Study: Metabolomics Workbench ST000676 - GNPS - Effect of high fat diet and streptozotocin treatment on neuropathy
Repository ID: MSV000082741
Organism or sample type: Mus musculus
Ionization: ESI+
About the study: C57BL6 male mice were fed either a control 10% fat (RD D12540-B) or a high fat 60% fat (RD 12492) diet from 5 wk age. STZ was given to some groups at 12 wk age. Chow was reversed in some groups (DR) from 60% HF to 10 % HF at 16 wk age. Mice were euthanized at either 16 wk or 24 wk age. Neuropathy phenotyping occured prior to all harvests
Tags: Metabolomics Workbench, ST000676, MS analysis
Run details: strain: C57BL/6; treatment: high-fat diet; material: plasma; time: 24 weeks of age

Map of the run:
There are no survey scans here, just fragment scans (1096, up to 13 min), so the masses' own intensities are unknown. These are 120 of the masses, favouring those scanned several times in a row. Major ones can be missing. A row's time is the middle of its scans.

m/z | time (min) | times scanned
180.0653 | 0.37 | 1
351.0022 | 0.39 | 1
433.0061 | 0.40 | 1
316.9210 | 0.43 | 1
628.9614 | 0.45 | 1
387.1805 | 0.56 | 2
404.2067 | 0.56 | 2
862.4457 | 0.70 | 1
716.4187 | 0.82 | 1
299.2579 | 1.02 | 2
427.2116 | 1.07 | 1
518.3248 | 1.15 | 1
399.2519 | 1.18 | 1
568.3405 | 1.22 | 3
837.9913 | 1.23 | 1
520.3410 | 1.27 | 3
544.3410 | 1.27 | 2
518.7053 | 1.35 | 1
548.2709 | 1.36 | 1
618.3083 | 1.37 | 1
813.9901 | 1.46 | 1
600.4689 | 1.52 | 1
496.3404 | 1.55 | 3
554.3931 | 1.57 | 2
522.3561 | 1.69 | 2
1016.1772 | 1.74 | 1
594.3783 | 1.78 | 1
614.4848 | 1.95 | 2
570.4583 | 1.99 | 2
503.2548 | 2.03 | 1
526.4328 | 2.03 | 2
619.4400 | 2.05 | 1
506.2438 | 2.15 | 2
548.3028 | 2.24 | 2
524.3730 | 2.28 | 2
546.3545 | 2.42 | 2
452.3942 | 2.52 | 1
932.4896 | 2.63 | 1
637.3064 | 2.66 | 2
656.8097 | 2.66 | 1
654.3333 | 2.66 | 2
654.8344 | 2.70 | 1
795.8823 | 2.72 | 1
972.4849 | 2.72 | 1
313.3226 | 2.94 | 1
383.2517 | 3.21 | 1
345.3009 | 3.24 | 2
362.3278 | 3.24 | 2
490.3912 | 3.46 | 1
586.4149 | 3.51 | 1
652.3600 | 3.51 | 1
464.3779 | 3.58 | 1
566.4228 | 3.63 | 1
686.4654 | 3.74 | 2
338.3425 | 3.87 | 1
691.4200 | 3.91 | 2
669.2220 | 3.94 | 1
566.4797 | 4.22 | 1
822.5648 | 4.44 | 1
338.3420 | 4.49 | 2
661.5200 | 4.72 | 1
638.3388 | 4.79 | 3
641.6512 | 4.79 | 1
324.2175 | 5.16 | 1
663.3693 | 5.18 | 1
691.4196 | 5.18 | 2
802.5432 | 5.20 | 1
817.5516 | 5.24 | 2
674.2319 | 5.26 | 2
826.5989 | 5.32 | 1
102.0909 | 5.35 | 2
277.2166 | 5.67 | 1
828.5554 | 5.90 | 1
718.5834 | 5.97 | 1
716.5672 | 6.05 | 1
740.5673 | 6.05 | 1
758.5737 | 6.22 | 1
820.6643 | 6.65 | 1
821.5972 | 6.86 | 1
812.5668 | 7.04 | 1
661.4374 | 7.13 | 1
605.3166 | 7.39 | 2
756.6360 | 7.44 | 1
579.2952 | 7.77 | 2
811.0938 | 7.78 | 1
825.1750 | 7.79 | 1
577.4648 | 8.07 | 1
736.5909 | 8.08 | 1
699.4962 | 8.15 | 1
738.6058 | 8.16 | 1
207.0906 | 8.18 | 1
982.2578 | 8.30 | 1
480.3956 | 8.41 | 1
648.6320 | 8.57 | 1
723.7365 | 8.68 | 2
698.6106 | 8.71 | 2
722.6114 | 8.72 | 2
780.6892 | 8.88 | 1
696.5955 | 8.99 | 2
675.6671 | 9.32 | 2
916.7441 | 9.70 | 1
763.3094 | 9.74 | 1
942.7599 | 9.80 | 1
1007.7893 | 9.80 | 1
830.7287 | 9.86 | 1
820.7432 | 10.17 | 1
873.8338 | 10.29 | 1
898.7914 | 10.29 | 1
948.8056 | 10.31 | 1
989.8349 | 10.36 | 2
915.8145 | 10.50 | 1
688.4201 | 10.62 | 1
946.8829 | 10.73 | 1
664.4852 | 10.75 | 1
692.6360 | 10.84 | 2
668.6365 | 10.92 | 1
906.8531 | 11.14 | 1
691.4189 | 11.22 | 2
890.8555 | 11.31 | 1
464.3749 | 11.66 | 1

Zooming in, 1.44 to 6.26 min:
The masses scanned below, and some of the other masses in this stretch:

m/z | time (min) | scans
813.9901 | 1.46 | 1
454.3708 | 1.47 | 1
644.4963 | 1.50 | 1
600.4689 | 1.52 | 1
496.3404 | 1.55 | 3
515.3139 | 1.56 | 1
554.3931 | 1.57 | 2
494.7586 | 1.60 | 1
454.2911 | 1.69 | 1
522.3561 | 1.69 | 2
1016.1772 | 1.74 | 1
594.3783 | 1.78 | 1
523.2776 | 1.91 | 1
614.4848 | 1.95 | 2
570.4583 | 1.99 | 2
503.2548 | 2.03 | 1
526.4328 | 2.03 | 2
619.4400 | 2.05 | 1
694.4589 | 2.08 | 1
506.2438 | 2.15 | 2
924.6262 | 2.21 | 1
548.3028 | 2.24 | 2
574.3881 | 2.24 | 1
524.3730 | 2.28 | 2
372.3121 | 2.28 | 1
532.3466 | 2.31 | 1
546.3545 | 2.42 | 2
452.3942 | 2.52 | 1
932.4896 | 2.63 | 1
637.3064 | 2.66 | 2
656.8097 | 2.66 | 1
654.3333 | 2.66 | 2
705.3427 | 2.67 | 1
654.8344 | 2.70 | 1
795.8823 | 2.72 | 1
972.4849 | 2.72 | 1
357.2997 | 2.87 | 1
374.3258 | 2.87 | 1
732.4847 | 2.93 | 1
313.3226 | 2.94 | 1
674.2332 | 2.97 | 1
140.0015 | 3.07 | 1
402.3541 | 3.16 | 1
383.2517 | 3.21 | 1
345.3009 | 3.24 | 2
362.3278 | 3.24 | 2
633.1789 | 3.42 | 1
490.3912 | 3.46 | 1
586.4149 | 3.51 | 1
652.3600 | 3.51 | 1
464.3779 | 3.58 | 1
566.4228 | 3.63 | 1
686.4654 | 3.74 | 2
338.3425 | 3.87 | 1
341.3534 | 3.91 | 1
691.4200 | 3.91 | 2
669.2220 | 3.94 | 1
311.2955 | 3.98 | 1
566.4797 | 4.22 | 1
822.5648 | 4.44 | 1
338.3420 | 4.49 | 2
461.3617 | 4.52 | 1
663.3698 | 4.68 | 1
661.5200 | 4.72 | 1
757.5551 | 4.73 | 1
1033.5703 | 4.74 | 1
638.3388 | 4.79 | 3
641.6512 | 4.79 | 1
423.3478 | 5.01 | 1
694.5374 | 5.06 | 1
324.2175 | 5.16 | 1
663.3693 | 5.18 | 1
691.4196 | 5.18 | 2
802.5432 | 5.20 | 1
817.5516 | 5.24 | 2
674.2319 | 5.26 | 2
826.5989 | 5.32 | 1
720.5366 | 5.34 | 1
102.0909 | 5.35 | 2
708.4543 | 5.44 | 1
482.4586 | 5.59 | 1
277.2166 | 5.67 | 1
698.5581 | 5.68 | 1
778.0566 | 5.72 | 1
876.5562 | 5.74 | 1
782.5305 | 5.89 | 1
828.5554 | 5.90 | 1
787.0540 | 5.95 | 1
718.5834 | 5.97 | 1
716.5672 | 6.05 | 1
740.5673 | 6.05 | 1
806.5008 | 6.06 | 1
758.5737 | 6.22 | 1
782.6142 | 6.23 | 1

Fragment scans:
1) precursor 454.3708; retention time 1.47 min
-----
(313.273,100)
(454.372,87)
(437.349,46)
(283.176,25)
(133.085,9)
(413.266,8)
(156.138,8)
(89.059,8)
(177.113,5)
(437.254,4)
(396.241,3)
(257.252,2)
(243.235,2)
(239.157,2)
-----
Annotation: Best ion formula, uncertain: C23H52NO7+. A better scan would help confirm this.

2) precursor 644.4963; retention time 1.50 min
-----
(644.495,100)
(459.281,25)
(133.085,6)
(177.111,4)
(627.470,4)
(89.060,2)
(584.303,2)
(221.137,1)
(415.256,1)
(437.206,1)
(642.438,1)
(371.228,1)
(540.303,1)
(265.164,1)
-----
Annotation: Tentatively CCCCCCCCCCCCOCCOCCOCCOCCOCCOCCOCCOCCOCCOCCO or a related isomer (C32H66O11, [M+NH4]+). (p = 0.51).
Candidates for C32H66O11 [M+NH4]+, with the chance of each: CCCCCCCCCCCCOCCOCCOCCOCCOCCOCCOCCOCCOCCOCCO (0.35); CCCCCCCCCCC(C)OCCOCCOCCOCCOCCOCCOCCOCCOCCOCCO (in silico) (0.03); something else (0.62)
Peak assignments: 89.060 C4H9O2+; 133.085 C6H13O3+; 177.111 C8H17O4+; 221.137 C10H21O5+; 415.256 C18H39O10+; 459.281 C20H43O11+; 627.470 C32H67O11+ loss of NH3; 644.495 C32H70NO11+ precursor

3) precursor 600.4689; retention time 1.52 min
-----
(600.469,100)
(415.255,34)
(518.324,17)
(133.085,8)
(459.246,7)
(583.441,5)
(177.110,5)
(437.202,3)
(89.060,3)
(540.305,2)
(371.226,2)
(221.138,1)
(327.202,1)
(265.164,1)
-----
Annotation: Tentatively Polidocanol, CCCCCCCCCCCCOCCOCCOCCOCCOCCOCCOCCOCCOCCO or a related isomer (C30H62O10, [M+NH4]+). (p = 0.66). Class: Organooxygen compounds.
Peak assignments: 89.060 C4H9O2+; 133.085 C6H13O3+; 177.110 C8H17O4+; 221.138 C10H21O5+; 371.226 C16H35O9+; 415.255 C18H39O10+; 583.441 C30H63O10+ loss of NH3; 600.469 C30H66NO10+ precursor

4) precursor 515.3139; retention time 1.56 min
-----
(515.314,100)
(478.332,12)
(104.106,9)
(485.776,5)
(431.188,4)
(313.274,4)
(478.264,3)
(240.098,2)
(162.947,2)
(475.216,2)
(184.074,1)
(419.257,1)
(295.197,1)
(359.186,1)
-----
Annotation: Fragments with one fitting formula: 104.106 C5H14NO+.

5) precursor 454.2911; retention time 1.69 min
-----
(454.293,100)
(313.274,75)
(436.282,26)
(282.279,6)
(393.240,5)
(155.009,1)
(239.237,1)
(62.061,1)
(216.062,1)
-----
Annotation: LPE 16:0, C21H44NO7P, [M+H]+ (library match). Branching and the place of the chain on the backbone are not determined. (lysophosphatidylethanolamine).
Peak assignments: 216.062 C5H15NO6P+; 282.279 C18H36NO+; 313.274 C19H37O3+; 393.240 C19H38O6P+ loss of C2H7NO; 436.282 C21H43NO6P+ loss of H2O; 454.293 C21H45NO7P+ precursor

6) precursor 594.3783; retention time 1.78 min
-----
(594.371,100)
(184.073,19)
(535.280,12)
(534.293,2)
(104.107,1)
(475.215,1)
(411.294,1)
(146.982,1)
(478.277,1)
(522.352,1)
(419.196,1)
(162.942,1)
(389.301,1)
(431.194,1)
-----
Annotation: Composition C29H57NO9P+; not identified further. (p = 0.99).
Peak assignments: 104.107 C5H14NO+; 184.073 C5H15NO4P+; 522.352 C26H53NO7P+ loss of C3H4O2; 594.371 C29H57NO9P+ precursor

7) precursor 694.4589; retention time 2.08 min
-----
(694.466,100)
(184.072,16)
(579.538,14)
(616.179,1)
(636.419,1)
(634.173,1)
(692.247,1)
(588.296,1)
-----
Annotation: Best ion formula, uncertain: C35H69NO10P+. (p = 0.58).
Peak assignments: 184.072 C5H15NO4P+; 636.419 C32H63NO9P+ loss of C3H6O; 694.466 C35H69NO10P+ precursor

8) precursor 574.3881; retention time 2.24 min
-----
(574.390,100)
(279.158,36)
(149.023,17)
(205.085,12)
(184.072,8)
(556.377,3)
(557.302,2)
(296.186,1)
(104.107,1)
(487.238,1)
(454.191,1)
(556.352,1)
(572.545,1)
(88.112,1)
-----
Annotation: Candidate ion formulas, none certain: C30H57NO7P+, score 0.50; C37H52NO4+, score 0.25; C32H52N3O6+, score 0.13. The first would be C30H56NO7P as [M+H]+. Under C30H57NO7P+: fragment formulas: 556.377 C30H55NO6P+, 279.158 C16H23O4+, 205.085 C12H13O3+, 184.072 C5H15NO4P+, 149.023 C8H5O3+.

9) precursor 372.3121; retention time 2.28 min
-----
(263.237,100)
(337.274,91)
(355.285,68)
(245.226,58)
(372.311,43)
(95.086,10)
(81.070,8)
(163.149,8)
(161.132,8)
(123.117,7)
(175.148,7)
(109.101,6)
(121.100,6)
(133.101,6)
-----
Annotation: Composition C21H42NO4+; not identified further. (p = 1.00).
Peak assignments: 81.070 C6H9+; 95.086 C7H11+; 109.101 C8H13+; 121.100 C9H13+; 123.117 C9H15+; 133.101 C10H13+; 161.132 C12H17+; 163.149 C12H19+; 175.148 C13H19+; 245.226 C18H29+; 263.237 C18H31O+; 337.274 C21H37O3+ loss of H2O + NH3; 355.285 C21H39O4+ loss of NH3; 372.311 C21H42NO4+ precursor

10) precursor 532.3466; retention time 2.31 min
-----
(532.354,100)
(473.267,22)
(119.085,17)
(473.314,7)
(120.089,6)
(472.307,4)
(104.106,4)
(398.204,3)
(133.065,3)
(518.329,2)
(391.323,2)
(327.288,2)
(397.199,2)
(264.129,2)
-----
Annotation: Losses from the precursor: C3H9N to 473.267. Fragments with one fitting formula: 104.106 C5H14NO+.

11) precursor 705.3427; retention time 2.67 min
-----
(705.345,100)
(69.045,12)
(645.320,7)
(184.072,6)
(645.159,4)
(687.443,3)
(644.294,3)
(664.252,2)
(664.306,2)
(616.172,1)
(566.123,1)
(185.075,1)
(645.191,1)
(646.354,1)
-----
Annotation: Losses from the precursor: C2H4O2 to 645.320. Fragments with one fitting formula: 69.045 C3H5N2+.

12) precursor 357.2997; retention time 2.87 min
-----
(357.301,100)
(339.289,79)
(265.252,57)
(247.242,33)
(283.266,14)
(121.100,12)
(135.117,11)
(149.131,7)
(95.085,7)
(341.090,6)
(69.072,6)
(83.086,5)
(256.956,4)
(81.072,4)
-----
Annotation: Composition C21H41O4+; not identified further. (p = 1.00). Class: Glycerolipids.
Peak assignments: 83.086 C6H11+; 95.085 C7H11+; 121.100 C9H13+; 135.117 C10H15+; 149.131 C11H17+; 247.242 C18H31+; 265.252 C18H33O+ loss of C3H8O3; 339.289 C21H39O3+ loss of H2O; 357.301 C21H41O4+ precursor

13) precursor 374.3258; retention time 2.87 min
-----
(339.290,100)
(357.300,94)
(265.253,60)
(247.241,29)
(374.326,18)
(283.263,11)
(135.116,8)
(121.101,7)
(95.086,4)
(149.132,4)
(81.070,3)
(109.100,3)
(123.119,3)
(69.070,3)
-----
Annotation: [M+NH4]+ of MG 18:1, C21H40O4. (p = 0.91).
Peak assignments: 95.086 C7H11+; 121.101 C9H13+; 135.116 C10H15+; 149.132 C11H17+; 247.241 C18H31+; 265.253 C18H33O+; 283.263 C18H35O2+ loss of C3H9NO2; 339.290 C21H39O3+ loss of H2O + NH3; 357.300 C21H41O4+ loss of NH3; 374.326 C21H44NO4+ precursor

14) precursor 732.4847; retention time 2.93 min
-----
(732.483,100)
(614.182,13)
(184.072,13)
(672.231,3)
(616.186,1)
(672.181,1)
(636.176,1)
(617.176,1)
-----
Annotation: Best ion formula, uncertain: C38H71NO10P+.

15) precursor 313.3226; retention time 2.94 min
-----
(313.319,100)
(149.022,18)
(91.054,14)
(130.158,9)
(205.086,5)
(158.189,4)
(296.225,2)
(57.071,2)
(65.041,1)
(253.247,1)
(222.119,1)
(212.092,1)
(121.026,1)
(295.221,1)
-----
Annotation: Best ion formula, uncertain: C19H41N2O+. (p = 0.79).
Peak assignments: 57.071 C4H9+; 91.054 C7H7+; 130.158 C8H20N+; 158.189 C10H24N+; 313.319 C19H41N2O+ precursor

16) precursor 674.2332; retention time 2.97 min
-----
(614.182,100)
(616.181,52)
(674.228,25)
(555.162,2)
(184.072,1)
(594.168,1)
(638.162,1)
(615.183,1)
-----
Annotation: Candidate ion formulas, none certain: C29H40NO17+, score 0.20.

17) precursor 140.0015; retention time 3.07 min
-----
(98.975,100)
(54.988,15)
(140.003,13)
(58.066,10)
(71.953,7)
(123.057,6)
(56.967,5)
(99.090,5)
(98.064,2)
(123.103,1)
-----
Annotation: Reads as inorganic or metal-containing ion. (p = 0.80)

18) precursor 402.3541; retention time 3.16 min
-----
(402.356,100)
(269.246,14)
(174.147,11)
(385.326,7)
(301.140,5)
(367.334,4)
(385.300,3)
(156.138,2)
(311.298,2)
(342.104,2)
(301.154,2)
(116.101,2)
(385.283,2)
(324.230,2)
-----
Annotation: Losses from the precursor: NH3 to 385.326.

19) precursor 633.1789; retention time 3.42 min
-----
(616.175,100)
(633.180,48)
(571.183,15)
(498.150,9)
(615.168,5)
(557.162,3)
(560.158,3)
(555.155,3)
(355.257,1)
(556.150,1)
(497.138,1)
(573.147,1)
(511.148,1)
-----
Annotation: Candidate ion formulas, none certain: C25H33N2O17+, score 0.18.

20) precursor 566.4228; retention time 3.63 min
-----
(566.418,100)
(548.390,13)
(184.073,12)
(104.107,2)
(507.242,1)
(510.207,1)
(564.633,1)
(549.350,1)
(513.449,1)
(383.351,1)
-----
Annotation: Fragments are those of a lysophosphatidylcholine. Mass fits LPC 21:0, C29H60NO7P, as [M+H]+. The spectrum gives chain length, not branching or attachment site.
Peak assignments: 104.107 C5H14NO+; 184.073 C5H15NO4P+; 566.418 C29H61NO7P+ precursor

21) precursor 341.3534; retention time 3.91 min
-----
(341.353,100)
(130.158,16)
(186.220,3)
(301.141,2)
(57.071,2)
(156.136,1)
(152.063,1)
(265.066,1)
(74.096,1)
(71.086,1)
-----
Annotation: Ion C21H45N2O+, likely [M+H]+ of C21H44N2O; structure open. (p = 0.96). Class: Organic carbonic acids and derivatives.
Candidates for C21H44N2O [M+H]+, with the chance of each: 1,1-dibutyl-3-dodecylurea, CCCCCCCCCCCCNC(=O)N(CCCC)CCCC (0.46); something else (0.54)
Peak assignments: 57.071 C4H9+; 130.158 C8H20N+; 186.220 C12H28N+; 341.353 C21H45N2O+ precursor

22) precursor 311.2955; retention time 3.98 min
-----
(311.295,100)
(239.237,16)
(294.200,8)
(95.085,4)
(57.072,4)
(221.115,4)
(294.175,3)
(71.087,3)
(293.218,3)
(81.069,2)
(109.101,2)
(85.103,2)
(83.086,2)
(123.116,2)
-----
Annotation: Composition C20H39O2+; not identified further. (p = 0.94). Class: Fatty Acyls.
Candidates for C20H40O3 [M+H-H2O]+, with the chance of each: 3-hydroxybutyl hexadecanoate, CCCCCCCCCCCCCCCC(=O)OCCC(C)O (0.08); 2-hydroxybutyl hexadecanoate, CCCCCCCCCCCCCCCC(=O)OCC(O)CC (0.06); something else (0.86)
Peak assignments: 71.087 C5H11+; 81.069 C6H9+; 83.086 C6H11+; 85.103 C6H13+; 95.085 C7H11+; 109.101 C8H13+; 123.116 C9H15+; 239.237 C16H31O+ loss of C4H8O; 311.295 C20H39O2+ precursor

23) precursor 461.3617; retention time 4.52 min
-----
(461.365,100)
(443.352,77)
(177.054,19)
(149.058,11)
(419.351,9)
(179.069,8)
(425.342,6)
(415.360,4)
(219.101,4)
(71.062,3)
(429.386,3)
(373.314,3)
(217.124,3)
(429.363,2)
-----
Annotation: Composition C29H49O4+; not identified further. (p = 0.99). Class: Prenol lipids.
Candidates for C29H48O4 [M+H]+, with the chance of each: Cc1c(C)c2c(c(C(=O)O)c1O)CCC(C)(CCCC(C)CCCC(C)CCCC(C)C)O2 (0.27); Cc1c(O)c(C)c(C(=O)O)c2c1CCC(C)(CCCC(C)CCCC(C)CCCC(C)C)O2 (0.23); Cc1c(O)c(C(=O)O)c(C)c2c1CCC(C)(CCCC(C)CCCC(C)CCCC(C)C)O2 (in silico) (0.05); CCCCCCCCCCCCCCCCC1(C)CCc2c(c(C)c(C)c(O)c2C(=O)O)O1 (0.04); something else (0.41)
Peak assignments: 149.058 C9H9O2+; 177.054 C10H9O3+; 179.069 C10H11O3+; 219.101 C13H15O3+; 419.351 C27H47O3+ loss of C2H2O; 425.342 C29H45O2+ loss of 2 H2O; 443.352 C29H47O3+ loss of H2O; 461.365 C29H49O4+ precursor

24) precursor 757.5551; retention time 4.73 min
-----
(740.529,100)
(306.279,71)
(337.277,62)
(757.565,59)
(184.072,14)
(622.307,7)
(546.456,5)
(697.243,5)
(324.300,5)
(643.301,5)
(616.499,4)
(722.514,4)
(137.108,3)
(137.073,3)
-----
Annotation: Losses from the precursor: NH3 to 740.529. Candidate ion formulas, none certain: C41H77N2O10+, score 0.19.

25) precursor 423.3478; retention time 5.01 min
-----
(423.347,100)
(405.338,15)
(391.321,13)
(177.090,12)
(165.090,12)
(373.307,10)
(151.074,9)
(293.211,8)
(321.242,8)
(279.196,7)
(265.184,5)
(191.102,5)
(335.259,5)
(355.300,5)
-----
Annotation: Best ion formula, uncertain: C26H47O4+. (p = 0.69).
Peak assignments: 151.074 C9H11O2+; 165.090 C10H13O2+; 177.090 C11H13O2+; 279.196 C17H27O3+; 293.211 C18H29O3+; 321.242 C20H33O3+; 335.259 C21H35O3+ loss of C5H12O; 355.300 C25H39O+; 373.307 C25H41O2+; 391.321 C25H43O3+ loss of CH4O; 405.338 C26H45O3+ loss of H2O; 423.347 C26H47O4+ precursor

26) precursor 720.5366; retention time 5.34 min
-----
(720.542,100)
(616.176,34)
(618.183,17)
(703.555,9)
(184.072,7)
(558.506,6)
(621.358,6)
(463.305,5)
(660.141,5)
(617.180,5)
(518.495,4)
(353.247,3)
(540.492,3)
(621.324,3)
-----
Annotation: Best ion formula, uncertain: C39H77NO8P+. The selected precursor is its M+2 isotope peak.

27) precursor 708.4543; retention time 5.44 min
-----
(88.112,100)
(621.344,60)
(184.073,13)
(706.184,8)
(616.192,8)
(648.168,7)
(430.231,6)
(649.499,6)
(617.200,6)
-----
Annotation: Best ion formula, uncertain: C40H63NNaO8+. Another ion of the same compound would help confirm this. (p = 0.53).
Peak assignments: 88.112 C5H14N+; 621.344 C35H50NaO8+ loss of C5H13N

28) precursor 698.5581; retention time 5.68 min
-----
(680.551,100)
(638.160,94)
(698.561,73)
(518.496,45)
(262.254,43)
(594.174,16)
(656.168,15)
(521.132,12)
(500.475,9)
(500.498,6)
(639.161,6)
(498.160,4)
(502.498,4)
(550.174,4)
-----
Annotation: Ion C40H76NO8+, likely [M+H]+ of C40H75NO8; structure open. (p = 0.94). Class: Sphingolipids.
Peak assignments: 262.254 C18H32N+; 500.498 C31H66NO3+; 502.498 C34H64NO+; 518.496 C34H64NO2+; 680.551 C40H74NO7+ loss of H2O; 698.561 C40H76NO8+ precursor

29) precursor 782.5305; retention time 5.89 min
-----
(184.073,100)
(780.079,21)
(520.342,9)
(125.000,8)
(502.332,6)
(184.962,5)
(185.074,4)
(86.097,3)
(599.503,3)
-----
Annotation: Best ion formula, uncertain: C43H77NO9P+.
Peak assignments: 125.000 C2H6O4P+; 184.073 C5H15NO4P+

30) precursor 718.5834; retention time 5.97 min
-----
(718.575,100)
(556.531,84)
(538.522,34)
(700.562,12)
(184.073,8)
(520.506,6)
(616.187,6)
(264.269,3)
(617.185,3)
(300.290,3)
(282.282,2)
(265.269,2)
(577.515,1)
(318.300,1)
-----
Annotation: Best ion formula, uncertain: C40H78NO9+. The selected precursor is its M+2 isotope peak. (p = 0.52)

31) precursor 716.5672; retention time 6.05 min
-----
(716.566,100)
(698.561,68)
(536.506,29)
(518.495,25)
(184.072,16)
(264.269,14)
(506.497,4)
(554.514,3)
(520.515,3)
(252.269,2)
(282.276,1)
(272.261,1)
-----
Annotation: Ion C40H78NO9+, likely [M+H]+ of C40H77NO9; structure open. (p = 0.99). Class: Sphingolipids.
Peak assignments: 264.269 C18H34N+; 506.497 C33H64NO2+; 518.495 C34H64NO2+; 536.506 C34H66NO3+; 554.514 C34H68NO4+; 698.561 C40H76NO8+ loss of H2O; 716.566 C40H78NO9+ precursor

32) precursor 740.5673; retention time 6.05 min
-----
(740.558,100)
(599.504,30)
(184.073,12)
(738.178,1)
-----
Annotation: Best ion formula, uncertain: C42H79NO7P+. A better scan would help confirm this. (p = 0.78).
Peak assignments: 184.073 C5H15NO4P+; 599.504 C39H67O4+; 740.558 C42H79NO7P+ precursor

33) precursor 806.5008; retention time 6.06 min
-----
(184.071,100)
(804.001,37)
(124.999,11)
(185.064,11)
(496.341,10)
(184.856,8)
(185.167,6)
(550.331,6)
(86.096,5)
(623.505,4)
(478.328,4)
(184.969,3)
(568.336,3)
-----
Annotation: Best ion formula, uncertain: C42H74NNaO10P+. Another ion of the same compound would help confirm this. (p = 0.52).
Peak assignments: 86.096 C5H12N+; 185.064 C5H13O7+

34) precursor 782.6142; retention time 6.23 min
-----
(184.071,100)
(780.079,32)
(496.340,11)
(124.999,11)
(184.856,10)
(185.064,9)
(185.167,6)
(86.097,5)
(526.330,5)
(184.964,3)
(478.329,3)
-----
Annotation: Best ion formula, uncertain: C43H86NNaO7P+. Another ion of the same compound would help confirm this. (p = 0.78).
Peak assignments: 86.097 C5H12N+; 496.340 C24H51NO7P+; 526.330 C26H50NNaO6P+

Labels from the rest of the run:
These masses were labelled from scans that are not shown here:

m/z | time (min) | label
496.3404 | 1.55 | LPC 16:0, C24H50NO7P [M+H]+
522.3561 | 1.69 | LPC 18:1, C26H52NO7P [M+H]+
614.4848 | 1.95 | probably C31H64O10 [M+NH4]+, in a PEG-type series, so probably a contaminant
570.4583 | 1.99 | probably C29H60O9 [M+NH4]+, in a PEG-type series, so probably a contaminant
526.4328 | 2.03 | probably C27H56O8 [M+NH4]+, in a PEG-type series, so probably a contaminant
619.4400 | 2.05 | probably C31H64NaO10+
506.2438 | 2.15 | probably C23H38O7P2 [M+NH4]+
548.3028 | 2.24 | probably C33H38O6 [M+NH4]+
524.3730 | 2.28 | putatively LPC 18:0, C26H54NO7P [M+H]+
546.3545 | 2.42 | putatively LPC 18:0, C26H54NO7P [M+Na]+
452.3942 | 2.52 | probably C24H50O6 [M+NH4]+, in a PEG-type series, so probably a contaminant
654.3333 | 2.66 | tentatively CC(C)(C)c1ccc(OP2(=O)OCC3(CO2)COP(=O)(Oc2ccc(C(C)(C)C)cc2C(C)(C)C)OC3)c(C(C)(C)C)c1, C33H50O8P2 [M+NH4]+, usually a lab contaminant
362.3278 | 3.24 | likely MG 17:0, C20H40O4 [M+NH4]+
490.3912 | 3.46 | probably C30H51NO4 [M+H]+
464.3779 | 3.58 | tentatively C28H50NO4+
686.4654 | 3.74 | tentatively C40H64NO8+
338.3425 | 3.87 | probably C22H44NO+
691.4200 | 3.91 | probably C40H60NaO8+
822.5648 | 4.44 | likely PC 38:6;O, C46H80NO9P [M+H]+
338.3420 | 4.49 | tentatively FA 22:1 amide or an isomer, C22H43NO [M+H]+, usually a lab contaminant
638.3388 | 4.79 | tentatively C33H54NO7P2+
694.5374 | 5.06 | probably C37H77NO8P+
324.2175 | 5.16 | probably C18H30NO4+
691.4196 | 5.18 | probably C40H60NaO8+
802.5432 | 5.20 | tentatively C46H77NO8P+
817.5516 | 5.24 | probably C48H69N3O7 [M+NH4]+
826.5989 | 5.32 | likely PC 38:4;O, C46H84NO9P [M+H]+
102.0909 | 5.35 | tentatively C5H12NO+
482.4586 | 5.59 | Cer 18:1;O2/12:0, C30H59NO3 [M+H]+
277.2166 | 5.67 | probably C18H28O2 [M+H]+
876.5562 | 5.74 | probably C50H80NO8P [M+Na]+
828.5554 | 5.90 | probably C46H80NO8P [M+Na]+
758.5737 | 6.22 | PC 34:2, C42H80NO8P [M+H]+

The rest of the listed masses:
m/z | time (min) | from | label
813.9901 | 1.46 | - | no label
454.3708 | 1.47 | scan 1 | tentatively C23H52NO7+
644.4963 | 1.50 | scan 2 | tentatively CCCCCCCCCCCCOCCOCCOCCOCCOCCOCCOCCOCCOCCOCCO or an isomer, C32H66O11 [M+NH4]+, usually a lab contaminant
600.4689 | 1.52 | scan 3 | tentatively Polidocanol or an isomer, C30H62O10 [M+NH4]+, usually a lab contaminant
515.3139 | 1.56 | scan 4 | no label
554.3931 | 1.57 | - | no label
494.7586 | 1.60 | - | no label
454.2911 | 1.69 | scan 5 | putatively LPE 16:0, C21H44NO7P [M+H]+
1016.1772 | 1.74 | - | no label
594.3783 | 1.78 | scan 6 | C29H57NO9P+
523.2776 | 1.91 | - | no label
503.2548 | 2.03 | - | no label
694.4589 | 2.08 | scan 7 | tentatively C35H69NO10P+
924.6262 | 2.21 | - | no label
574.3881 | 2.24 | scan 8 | no label
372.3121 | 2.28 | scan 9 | C21H42NO4+
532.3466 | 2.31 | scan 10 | no label
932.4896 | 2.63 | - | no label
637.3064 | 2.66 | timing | probably [M+H]+ of the molecule that gives 654.3333 (C33H50O8P2), usually a lab contaminant
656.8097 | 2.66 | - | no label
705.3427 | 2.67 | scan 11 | no label
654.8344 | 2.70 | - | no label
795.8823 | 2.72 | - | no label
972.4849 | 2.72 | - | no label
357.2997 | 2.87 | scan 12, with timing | probably [M+H]+ of the molecule that gives 374.3258 (MG 18:1)
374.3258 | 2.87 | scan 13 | MG 18:1, C21H40O4 [M+NH4]+
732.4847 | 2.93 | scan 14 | tentatively C38H71NO10P+
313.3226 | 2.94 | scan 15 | tentatively C19H41N2O+
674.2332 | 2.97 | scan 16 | no label
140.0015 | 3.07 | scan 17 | probably an inorganic or metal-containing ion
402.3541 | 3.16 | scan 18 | no label
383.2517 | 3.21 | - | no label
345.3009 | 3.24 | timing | probably [M+H]+ of the molecule that gives 362.3278 (likely MG 17:0)
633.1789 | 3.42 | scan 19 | no label
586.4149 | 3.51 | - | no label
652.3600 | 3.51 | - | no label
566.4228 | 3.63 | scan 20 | LPC 21:0, C29H60NO7P [M+H]+
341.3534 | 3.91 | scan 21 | probably C21H44N2O [M+H]+
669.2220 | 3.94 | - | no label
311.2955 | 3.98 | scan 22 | C20H39O2+
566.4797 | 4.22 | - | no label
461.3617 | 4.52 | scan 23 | C29H49O4+
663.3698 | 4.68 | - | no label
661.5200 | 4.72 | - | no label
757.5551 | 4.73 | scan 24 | no label
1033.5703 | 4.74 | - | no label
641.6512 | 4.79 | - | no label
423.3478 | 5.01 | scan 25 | tentatively C26H47O4+
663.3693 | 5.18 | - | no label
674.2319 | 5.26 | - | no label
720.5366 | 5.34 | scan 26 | perhaps an isotope peak of C39H77NO8P+
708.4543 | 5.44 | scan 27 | tentatively C40H63NNaO8+
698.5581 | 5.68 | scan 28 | probably C40H75NO8 [M+H]+
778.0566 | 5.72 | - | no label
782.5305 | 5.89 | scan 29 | tentatively C43H77NO9P+
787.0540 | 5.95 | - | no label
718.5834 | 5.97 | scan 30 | perhaps an isotope peak of C40H78NO9+
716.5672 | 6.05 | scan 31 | probably C40H77NO9 [M+H]+
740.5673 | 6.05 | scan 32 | tentatively C42H79NO7P+
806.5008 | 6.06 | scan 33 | tentatively C42H74NNaO10P+
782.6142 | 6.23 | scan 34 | tentatively C43H86NNaO7P+

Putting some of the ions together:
- At 2.66 min, 2 masses probably come from one molecule, tentatively CC(C)(C)c1ccc(OP2(=O)OCC3(CO2)COP(=O)(Oc2ccc(C(C)(C)C)cc2C(C)(C)C)OC3)c(C(C)(C)C)c1 (C33H50O8P2), usually a lab contaminant: 654.3333 [M+NH4]+ and 637.3064 [M+H]+.
- At 2.87 min, 2 masses probably come from one molecule, MG 18:1 (C21H40O4): 374.3258 [M+NH4]+ and 357.2997 [M+H]+.
- At 3.24 min, 2 masses probably come from one molecule, likely MG 17:0 (C20H40O4): 362.3278 [M+NH4]+ and 345.3009 [M+H]+.